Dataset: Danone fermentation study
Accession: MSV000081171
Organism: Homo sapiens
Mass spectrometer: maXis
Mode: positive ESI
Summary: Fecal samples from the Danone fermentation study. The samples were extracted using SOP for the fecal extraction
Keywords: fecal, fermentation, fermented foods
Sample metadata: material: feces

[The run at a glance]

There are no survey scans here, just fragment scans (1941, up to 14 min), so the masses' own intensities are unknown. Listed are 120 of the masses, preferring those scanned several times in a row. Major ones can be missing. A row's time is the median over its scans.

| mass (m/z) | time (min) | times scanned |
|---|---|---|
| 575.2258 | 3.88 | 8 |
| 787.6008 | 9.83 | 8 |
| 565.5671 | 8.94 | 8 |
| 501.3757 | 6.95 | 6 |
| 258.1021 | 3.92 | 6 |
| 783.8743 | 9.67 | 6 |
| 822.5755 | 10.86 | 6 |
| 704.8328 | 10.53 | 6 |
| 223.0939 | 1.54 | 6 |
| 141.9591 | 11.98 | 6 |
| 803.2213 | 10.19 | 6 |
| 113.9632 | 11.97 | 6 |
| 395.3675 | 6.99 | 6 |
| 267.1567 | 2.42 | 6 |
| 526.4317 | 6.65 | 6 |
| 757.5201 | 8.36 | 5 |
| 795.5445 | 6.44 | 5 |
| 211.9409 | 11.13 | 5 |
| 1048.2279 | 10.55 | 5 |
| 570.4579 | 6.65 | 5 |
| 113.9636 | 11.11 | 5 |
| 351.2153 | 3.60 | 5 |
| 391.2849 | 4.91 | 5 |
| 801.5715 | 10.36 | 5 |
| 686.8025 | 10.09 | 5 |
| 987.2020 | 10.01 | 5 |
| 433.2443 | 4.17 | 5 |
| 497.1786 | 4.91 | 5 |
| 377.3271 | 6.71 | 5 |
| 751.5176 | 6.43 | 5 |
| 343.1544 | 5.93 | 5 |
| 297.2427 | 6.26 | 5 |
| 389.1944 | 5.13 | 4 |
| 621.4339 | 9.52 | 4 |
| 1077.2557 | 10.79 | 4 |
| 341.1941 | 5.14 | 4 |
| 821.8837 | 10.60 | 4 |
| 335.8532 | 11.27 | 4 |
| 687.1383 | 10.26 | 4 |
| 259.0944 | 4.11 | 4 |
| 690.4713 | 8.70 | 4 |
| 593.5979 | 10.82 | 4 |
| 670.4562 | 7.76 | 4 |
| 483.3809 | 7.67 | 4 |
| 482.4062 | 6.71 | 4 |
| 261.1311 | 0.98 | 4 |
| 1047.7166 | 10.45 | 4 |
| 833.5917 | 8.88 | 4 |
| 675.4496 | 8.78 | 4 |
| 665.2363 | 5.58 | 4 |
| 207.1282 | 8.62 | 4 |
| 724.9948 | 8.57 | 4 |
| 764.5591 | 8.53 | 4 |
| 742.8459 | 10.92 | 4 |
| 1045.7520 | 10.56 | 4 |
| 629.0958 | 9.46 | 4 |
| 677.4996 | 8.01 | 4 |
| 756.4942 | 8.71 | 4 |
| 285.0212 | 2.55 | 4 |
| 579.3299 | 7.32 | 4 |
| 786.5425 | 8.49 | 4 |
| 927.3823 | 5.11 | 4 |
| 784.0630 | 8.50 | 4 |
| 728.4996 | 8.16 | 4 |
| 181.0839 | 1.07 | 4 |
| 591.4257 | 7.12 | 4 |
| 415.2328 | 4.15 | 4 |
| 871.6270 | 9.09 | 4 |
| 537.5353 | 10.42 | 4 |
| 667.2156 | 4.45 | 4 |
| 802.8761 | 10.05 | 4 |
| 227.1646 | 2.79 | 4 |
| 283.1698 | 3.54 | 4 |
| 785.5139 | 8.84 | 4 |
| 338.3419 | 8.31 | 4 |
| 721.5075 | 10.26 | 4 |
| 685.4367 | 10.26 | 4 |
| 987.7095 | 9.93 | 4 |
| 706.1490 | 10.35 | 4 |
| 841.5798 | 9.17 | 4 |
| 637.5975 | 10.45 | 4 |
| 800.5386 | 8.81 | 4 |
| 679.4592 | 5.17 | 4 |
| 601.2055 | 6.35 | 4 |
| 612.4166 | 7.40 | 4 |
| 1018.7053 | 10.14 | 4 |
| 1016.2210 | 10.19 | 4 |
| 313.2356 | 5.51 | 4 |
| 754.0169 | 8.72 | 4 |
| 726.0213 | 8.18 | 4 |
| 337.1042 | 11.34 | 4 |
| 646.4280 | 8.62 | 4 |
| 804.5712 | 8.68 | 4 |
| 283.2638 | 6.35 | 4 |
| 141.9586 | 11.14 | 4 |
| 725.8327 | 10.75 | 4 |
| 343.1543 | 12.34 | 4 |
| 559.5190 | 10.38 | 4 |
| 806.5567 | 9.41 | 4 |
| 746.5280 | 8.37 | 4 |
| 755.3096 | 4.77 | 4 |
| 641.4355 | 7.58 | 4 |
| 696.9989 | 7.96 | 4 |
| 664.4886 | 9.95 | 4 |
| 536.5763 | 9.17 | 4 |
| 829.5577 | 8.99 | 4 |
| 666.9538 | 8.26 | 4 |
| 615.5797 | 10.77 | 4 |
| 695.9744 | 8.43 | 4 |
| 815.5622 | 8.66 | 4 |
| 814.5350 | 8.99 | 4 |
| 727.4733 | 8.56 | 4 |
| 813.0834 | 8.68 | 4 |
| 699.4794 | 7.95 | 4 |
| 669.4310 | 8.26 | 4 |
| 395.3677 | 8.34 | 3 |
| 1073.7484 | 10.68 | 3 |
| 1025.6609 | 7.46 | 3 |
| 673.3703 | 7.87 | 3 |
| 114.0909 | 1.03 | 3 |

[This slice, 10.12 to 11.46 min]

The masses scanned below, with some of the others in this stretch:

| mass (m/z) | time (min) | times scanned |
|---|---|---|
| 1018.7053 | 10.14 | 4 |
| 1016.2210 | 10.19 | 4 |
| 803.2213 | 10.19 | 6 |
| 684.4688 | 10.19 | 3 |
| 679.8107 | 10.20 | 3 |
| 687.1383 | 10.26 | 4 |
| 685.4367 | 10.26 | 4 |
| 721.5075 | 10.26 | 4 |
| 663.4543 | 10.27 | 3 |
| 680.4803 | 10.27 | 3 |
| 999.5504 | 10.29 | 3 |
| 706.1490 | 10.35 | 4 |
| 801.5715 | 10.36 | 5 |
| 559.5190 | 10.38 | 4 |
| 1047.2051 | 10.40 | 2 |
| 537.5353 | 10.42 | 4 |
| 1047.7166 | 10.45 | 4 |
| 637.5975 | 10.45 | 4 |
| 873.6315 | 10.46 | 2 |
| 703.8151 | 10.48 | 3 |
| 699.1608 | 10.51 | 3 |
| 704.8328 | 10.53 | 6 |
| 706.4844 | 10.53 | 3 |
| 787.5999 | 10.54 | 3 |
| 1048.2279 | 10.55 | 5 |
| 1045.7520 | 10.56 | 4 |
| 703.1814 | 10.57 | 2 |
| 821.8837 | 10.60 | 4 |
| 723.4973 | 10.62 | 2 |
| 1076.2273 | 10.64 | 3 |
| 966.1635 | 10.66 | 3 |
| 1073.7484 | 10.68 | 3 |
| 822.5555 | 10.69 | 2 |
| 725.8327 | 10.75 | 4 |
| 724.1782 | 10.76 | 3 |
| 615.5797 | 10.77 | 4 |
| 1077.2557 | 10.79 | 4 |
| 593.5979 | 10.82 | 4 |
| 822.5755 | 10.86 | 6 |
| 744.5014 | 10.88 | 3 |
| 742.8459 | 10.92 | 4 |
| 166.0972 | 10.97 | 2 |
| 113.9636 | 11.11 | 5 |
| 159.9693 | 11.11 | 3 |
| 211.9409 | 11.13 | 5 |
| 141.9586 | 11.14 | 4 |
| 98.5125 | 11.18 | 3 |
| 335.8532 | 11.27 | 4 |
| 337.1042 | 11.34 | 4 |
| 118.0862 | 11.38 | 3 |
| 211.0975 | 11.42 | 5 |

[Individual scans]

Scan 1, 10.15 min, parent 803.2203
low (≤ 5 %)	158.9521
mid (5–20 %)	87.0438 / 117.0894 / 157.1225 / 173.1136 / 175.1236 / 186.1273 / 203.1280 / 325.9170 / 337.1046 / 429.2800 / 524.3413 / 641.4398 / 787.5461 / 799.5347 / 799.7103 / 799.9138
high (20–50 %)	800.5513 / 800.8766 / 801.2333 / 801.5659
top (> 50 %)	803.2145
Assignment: By mass alone: 157.1225 C9H17O2+, 87.0438 C4H7O2+. No confident formula. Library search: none.

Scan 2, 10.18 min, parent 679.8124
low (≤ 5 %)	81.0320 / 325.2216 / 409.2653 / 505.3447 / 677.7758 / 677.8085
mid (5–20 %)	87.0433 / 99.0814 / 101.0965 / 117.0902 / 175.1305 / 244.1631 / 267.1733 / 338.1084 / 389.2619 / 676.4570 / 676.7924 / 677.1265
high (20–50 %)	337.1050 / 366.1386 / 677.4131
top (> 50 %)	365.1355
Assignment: By mass alone: 101.0965 C6H13O+, 87.0433 C4H7O2+. No confident formula. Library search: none.

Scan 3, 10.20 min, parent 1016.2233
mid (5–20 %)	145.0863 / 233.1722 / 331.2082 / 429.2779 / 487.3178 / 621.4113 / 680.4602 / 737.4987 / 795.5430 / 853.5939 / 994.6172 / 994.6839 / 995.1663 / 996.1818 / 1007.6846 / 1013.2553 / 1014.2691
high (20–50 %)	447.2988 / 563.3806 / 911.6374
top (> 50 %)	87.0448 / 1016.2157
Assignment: By mass alone: 145.0863 C7H13O3+, 87.0448 C4H7O2+. No confident formula. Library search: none.

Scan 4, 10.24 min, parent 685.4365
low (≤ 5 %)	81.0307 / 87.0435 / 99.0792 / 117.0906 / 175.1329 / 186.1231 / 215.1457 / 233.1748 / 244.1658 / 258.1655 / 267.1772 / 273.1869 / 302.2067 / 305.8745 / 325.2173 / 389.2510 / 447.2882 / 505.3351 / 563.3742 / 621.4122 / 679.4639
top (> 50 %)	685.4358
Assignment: Tentative composition C42H63NaO4P+. Another ion of the same compound would help confirm this.

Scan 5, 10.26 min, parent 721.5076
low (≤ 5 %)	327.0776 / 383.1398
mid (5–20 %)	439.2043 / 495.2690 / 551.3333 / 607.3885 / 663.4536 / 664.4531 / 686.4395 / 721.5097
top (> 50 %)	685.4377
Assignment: Tentative composition C44H70N2O4P+. Another ion of the same compound would help confirm this. Much of the strong signal is not assigned to this ion.

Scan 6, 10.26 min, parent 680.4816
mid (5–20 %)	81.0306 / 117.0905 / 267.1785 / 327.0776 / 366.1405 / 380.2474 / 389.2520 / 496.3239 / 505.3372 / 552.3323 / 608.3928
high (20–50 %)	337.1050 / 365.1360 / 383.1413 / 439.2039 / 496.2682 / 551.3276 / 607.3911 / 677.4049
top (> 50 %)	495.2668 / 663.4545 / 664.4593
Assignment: [M+NH4]+ of C42H63O4P, probably Tris(2,4-di-tert-butylphenyl)phosphate, CC(C)(C)c1ccc(OP(=O)(Oc2ccc(C(C)(C)C)cc2C(C)(C)C)Oc2ccc(C(C)(C)C)cc2C(C)(C)C)c(C(C)(C)C)c1. Estimated probability 0.72. Likely class: Organic phosphoric acids and derivatives.
Peak formulas, by exact mass: 664.4593 C42H65O4P+•; 663.4545 C42H64O4P+ loss of NH3; 607.3911 C38H56O4P+ loss of C4H11N; 551.3276 C34H48O4P+; 495.2668 C30H40O4P+; 439.2039 C26H32O4P+; 383.1413 C22H24O4P+; 380.2474 C22H37O3P+•; 327.0776 C18H16O4P+
Structure candidates for C42H63O4P [M+NH4]+, most likely first: Tris(2,4-di-tert-butylphenyl)phosphate, CC(C)(C)c1ccc(OP(=O)(Oc2ccc(C(C)(C)C)cc2C(C)(C)C)Oc2ccc(C(C)(C)C)cc2C(C)(C)C)c(C(C)(C)C)c1 (0.72); not listed (0.28)

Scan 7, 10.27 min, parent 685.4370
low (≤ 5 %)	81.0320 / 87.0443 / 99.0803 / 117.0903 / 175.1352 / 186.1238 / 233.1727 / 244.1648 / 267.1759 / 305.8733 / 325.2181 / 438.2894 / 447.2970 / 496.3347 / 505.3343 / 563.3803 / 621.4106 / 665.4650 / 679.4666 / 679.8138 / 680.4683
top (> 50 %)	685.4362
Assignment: Elutes with scan 6, and the two masses fit one molecule, C42H63O4P, as [M+NH4]+ there and [M+Na]+ here. The ion is then C42H63NaO4P+.

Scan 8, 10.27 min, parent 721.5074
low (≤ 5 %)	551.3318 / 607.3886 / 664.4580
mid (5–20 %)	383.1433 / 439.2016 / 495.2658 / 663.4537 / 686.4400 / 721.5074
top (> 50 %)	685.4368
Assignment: Tentative composition C44H70N2O4P+. Another ion of the same compound would help confirm this. Much of the strong signal is not assigned to this ion.

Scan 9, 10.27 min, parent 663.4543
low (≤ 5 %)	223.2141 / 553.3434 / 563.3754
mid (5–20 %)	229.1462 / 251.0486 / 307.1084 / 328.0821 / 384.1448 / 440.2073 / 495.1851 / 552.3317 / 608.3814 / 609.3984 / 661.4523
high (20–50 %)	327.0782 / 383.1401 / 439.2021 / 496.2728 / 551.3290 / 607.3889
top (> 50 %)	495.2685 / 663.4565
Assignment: Comes out with scan 6, and the two masses fit one molecule, C42H63O4P, as [M+NH4]+ there and [M+H]+ here. [M+H]+ of C42H63O4P, probably Tris(2,4-di-tert-butylphenyl)phosphate, CC(C)(C)c1ccc(OP(=O)(Oc2ccc(C(C)(C)C)cc2C(C)(C)C)Oc2ccc(C(C)(C)C)cc2C(C)(C)C)c(C(C)(C)C)c1. Estimated probability 0.80. Likely class: Organic phosphoric acids and derivatives.
Peak formulas, by exact mass: 663.4565 C42H64O4P+ (precursor); 607.3889 C38H56O4P+ loss of C4H8; 553.3434 C34H50O4P+; 551.3290 C34H48O4P+; 439.2021 C26H32O4P+; 383.1401 C22H24O4P+; 307.1084 C16H20O4P+
Structure candidates for C42H63O4P [M+H]+, most likely first: Tris(2,4-di-tert-butylphenyl)phosphate, CC(C)(C)c1ccc(OP(=O)(Oc2ccc(C(C)(C)C)cc2C(C)(C)C)Oc2ccc(C(C)(C)C)cc2C(C)(C)C)c(C(C)(C)C)c1 (0.80); not listed (0.20)

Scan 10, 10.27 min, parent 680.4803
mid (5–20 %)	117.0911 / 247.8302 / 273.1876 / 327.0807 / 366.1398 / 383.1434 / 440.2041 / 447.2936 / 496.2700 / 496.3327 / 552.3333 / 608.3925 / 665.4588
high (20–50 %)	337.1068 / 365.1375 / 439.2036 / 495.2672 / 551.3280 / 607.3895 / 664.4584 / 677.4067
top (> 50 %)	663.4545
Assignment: [M+NH4]+ of C42H63O4P, probably Tris(2,4-di-tert-butylphenyl)phosphate, CC(C)(C)c1ccc(OP(=O)(Oc2ccc(C(C)(C)C)cc2C(C)(C)C)Oc2ccc(C(C)(C)C)cc2C(C)(C)C)c(C(C)(C)C)c1. Estimated probability 0.77. Likely class: Organic phosphoric acids and derivatives.
Peak formulas, by exact mass: 663.4545 C42H64O4P+ loss of NH3; 607.3895 C38H56O4P+ loss of C4H11N; 551.3280 C34H48O4P+; 495.2672 C30H40O4P+; 439.2036 C26H32O4P+
Structure candidates for C42H63O4P [M+NH4]+, most likely first: Tris(2,4-di-tert-butylphenyl)phosphate, CC(C)(C)c1ccc(OP(=O)(Oc2ccc(C(C)(C)C)cc2C(C)(C)C)Oc2ccc(C(C)(C)C)cc2C(C)(C)C)c(C(C)(C)C)c1 (0.77); not listed (0.23)

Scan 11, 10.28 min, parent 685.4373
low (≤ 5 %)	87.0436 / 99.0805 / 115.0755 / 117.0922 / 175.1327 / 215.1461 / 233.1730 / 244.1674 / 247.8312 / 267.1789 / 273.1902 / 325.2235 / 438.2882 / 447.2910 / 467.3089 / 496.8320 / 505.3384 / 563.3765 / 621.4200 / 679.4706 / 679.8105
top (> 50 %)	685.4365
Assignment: Appears at about the same time as scan 6, and the two masses fit one molecule, C42H63O4P, as [M+NH4]+ there and [M+Na]+ here. The ion is then C42H63NaO4P+.

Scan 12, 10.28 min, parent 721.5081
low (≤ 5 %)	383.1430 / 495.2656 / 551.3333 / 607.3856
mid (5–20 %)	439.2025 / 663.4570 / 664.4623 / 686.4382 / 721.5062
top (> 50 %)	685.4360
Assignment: Tentative composition C44H70N2O4P+. Another ion of the same compound would help confirm this. Much of the strong signal is not assigned to this ion.

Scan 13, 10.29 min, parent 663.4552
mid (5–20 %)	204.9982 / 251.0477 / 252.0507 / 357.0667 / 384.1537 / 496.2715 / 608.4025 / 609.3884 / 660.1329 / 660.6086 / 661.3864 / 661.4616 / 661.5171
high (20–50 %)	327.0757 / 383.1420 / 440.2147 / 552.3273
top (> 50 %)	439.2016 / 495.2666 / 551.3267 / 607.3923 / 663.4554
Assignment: Appears at about the same time as scan 6, and together they fit one molecule, C42H63O4P, as [M+NH4]+ there and [M+H]+ here. [M+H]+ of C42H63O4P, probably Tris(2,4-di-tert-butylphenyl)phosphate, CC(C)(C)c1ccc(OP(=O)(Oc2ccc(C(C)(C)C)cc2C(C)(C)C)Oc2ccc(C(C)(C)C)cc2C(C)(C)C)c(C(C)(C)C)c1. Estimated probability 0.79. Likely class: Organic phosphoric acids and derivatives.
Peak formulas, by exact mass: 663.4554 C42H64O4P+ (precursor); 607.3923 C38H56O4P+ loss of C4H8; 551.3267 C34H48O4P+; 495.2666 C30H40O4P+; 439.2016 C26H32O4P+; 383.1420 C22H24O4P+; 327.0757 C18H16O4P+
Structure candidates for C42H63O4P [M+H]+, most likely first: Tris(2,4-di-tert-butylphenyl)phosphate, CC(C)(C)c1ccc(OP(=O)(Oc2ccc(C(C)(C)C)cc2C(C)(C)C)Oc2ccc(C(C)(C)C)cc2C(C)(C)C)c(C(C)(C)C)c1 (0.79); tris(2,5-ditert-butylphenyl) phosphate, CC(C)(C)c1ccc(C(C)(C)C)c(OP(=O)(Oc2cc(C(C)(C)C)ccc2C(C)(C)C)Oc2cc(C(C)(C)C)ccc2C(C)(C)C)c1 (0.04); tris(2,6-ditert-butylphenyl) phosphate, CC(C)(C)c1cccc(C(C)(C)C)c1OP(=O)(Oc1c(C(C)(C)C)cccc1C(C)(C)C)Oc1c(C(C)(C)C)cccc1C(C)(C)C (0.04); not listed (0.13)

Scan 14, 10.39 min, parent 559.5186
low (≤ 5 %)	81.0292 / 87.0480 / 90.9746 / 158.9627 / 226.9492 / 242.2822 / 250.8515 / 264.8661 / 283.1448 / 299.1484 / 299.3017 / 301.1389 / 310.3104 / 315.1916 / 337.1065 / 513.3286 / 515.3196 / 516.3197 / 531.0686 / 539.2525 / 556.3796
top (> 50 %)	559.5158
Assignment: Composition C34H68N2NaO2+; not identified further. Another ion of the same compound would help confirm this.

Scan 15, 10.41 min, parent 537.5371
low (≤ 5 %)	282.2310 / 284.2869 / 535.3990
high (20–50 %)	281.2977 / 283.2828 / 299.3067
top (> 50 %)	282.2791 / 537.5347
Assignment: [M+H]+ of C34H68N2O2; a weak lead is N-[2-(hexadecanoylamino)ethyl]hexadecanamide, CCCCCCCCCCCCCCCC(=O)NCCNC(=O)CCCCCCCCCCCCCCC or something close to it. A better scan would help confirm this. Estimated probability 0.69.
Peak formulas, by exact mass: 537.5347 C34H69N2O2+ (precursor); 299.3067 C18H39N2O+; 282.2791 C18H36NO+

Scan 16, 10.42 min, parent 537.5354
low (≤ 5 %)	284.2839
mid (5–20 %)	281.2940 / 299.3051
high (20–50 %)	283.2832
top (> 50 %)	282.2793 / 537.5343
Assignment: [M+H]+ of C34H68N2O2; a weak lead is N-[2-(hexadecanoylamino)ethyl]hexadecanamide, CCCCCCCCCCCCCCCC(=O)NCCNC(=O)CCCCCCCCCCCCCCC or something close to it. A better scan would help confirm this. Estimated probability 0.70.
Peak formulas, by exact mass: 537.5343 C34H69N2O2+ (precursor); 299.3051 C18H39N2O+; 282.2793 C18H36NO+; 281.2940 C18H37N2+

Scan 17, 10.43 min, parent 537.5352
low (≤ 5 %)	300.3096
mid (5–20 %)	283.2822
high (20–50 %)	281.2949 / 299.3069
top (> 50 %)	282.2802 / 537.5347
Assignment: [M+H]+ of C34H68N2O2; a weak lead is N-[2-(hexadecanoylamino)ethyl]hexadecanamide, CCCCCCCCCCCCCCCC(=O)NCCNC(=O)CCCCCCCCCCCCCCC or something close to it. Estimated probability 0.68. Likely class: Fatty Acyls.
Peak formulas, by exact mass: 537.5347 C34H69N2O2+ (precursor); 299.3069 C18H39N2O+; 282.2802 C18H36NO+; 281.2949 C18H37N2+

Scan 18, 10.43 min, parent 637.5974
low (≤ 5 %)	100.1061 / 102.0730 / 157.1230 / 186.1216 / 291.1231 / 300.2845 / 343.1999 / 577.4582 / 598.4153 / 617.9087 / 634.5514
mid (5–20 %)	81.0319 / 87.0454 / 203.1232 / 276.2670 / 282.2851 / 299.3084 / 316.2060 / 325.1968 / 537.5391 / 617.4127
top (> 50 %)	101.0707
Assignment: Reads as inorganic or metal-containing ion. A better scan would help confirm this. Estimated probability 0.73.

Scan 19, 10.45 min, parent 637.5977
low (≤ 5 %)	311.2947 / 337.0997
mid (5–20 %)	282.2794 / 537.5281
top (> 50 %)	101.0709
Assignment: Reads as inorganic or metal-containing ion. A better scan would help confirm this. Estimated probability 0.75.

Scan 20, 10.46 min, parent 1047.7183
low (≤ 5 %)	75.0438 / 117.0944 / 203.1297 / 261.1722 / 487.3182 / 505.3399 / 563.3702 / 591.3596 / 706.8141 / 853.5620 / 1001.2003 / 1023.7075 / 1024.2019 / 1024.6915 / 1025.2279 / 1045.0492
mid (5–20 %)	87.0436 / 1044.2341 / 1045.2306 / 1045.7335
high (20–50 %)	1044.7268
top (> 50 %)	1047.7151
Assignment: By mass alone: 87.0436 C4H7O2+, 75.0438 C3H7O2+. No confident formula. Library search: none.

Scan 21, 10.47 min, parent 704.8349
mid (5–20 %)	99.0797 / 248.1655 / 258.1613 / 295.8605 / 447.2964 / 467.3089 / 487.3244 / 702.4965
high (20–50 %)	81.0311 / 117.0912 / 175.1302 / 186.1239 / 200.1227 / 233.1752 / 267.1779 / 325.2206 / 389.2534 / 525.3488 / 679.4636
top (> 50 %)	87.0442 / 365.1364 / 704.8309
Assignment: By mass alone: 117.0912 C6H13O2+, 87.0442 C4H7O2+. No confident formula. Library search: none.

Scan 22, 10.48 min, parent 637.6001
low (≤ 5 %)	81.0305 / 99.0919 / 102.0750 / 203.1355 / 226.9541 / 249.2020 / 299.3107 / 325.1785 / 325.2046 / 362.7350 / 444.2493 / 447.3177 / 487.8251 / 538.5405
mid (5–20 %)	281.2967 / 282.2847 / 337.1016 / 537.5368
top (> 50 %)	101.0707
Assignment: Reads as inorganic or metal-containing ion. A better scan would help confirm this. Estimated probability 0.78.

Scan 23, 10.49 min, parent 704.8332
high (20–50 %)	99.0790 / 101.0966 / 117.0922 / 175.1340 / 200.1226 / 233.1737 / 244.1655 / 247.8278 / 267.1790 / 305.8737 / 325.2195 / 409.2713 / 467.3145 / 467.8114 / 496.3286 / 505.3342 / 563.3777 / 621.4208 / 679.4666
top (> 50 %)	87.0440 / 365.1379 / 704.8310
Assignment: By mass alone: 101.0966 C6H13O+, 87.0440 C4H7O2+. No confident formula. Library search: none.

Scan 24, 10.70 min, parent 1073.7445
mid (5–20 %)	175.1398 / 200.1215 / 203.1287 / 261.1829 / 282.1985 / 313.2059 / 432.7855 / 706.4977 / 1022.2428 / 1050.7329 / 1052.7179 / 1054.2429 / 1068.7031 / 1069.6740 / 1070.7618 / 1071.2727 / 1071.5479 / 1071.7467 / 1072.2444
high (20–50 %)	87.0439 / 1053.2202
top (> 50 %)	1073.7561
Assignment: By mass alone: 87.0439 C4H7O2+. No confident formula. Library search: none.

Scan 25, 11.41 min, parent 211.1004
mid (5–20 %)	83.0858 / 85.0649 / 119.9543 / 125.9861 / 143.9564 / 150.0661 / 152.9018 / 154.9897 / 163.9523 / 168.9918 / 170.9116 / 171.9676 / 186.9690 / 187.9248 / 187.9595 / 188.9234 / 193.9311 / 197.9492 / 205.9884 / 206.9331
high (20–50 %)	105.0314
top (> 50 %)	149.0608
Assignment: By mass alone: 83.0858 C6H11+. No confident formula. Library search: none.

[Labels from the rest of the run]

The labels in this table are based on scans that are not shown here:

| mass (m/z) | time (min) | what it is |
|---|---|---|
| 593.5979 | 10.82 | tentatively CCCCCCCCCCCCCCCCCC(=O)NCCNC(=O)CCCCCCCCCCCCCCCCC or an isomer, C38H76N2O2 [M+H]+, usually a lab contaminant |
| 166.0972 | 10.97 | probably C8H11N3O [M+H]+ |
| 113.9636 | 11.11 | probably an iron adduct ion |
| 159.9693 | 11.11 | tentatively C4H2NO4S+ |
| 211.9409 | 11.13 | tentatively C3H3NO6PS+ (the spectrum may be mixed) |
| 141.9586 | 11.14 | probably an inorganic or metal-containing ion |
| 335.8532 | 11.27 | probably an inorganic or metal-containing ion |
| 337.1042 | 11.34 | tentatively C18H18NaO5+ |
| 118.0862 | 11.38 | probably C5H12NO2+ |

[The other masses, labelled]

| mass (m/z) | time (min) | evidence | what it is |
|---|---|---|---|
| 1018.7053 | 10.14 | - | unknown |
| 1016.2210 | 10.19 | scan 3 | unknown |
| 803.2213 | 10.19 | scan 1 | unknown |
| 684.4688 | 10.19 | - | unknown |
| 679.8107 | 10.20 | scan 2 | unknown |
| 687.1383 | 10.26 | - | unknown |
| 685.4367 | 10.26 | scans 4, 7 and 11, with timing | probably [M+Na]+ of the molecule that gives 663.4543 (likely Tris(2,4-di-tert-butylphenyl)phosphate), usually a lab contaminant |
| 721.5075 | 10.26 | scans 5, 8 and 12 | tentatively C44H70N2O4P+ (the spectrum may be mixed) |
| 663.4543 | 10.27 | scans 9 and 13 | likely Tris(2,4-di-tert-butylphenyl)phosphate, C42H63O4P [M+H]+, usually a lab contaminant |
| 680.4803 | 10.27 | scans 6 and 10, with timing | probably [M+NH4]+ of the molecule that gives 663.4543 (likely Tris(2,4-di-tert-butylphenyl)phosphate), usually a lab contaminant |
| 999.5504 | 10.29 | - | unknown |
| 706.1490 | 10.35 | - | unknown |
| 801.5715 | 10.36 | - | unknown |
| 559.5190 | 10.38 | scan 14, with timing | probably [M+Na]+ of the molecule that gives 537.5353 (tentatively N-[2-(hexadecanoylamino)ethyl]hexadecanamide or an isomer), usually a lab contaminant |
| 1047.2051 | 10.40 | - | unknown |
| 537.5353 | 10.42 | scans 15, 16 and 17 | tentatively N-[2-(hexadecanoylamino)ethyl]hexadecanamide or an isomer, C34H68N2O2 [M+H]+, usually a lab contaminant |
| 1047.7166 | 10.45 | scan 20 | unknown |
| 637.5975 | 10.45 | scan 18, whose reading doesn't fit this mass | unknown |
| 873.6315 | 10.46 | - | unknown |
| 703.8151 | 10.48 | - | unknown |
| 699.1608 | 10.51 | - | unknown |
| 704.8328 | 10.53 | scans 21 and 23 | unknown |
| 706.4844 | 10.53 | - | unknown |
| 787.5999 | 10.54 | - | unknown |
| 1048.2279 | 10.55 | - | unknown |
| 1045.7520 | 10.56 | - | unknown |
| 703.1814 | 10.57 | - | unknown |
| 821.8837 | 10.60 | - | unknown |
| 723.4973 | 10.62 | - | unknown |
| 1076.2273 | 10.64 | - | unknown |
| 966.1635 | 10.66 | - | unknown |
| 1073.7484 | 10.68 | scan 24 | unknown |
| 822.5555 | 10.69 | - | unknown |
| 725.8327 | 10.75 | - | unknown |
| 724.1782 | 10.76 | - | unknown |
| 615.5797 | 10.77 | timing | probably [M+Na]+ of the molecule that gives 593.5979 (C38H76N2O2), usually a lab contaminant |
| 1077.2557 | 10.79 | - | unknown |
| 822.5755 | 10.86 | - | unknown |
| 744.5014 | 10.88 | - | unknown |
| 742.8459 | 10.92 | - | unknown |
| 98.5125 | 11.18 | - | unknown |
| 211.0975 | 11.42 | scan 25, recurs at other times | unknown (perhaps background, or a peak's tail) |

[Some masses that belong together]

- At 10.27 min, 3 masses probably come from one molecule, likely Tris(2,4-di-tert-butylphenyl)phosphate (C42H63O4P), usually a lab contaminant: 663.4543 [M+H]+, 685.4367 [M+Na]+ and 680.4803 [M+NH4]+.
- At 10.42 min, 2 masses probably come from one molecule, tentatively N-[2-(hexadecanoylamino)ethyl]hexadecanamide or an isomer (C34H68N2O2), usually a lab contaminant: 537.5353 [M+H]+ and 559.5190 [M+Na]+.
- At 10.82 min, 2 masses probably come from one molecule, tentatively CCCCCCCCCCCCCCCCCC(=O)NCCNC(=O)CCCCCCCCCCCCCCCCC or an isomer (C38H76N2O2), usually a lab contaminant: 593.5979 [M+H]+ and 615.5797 [M+Na]+.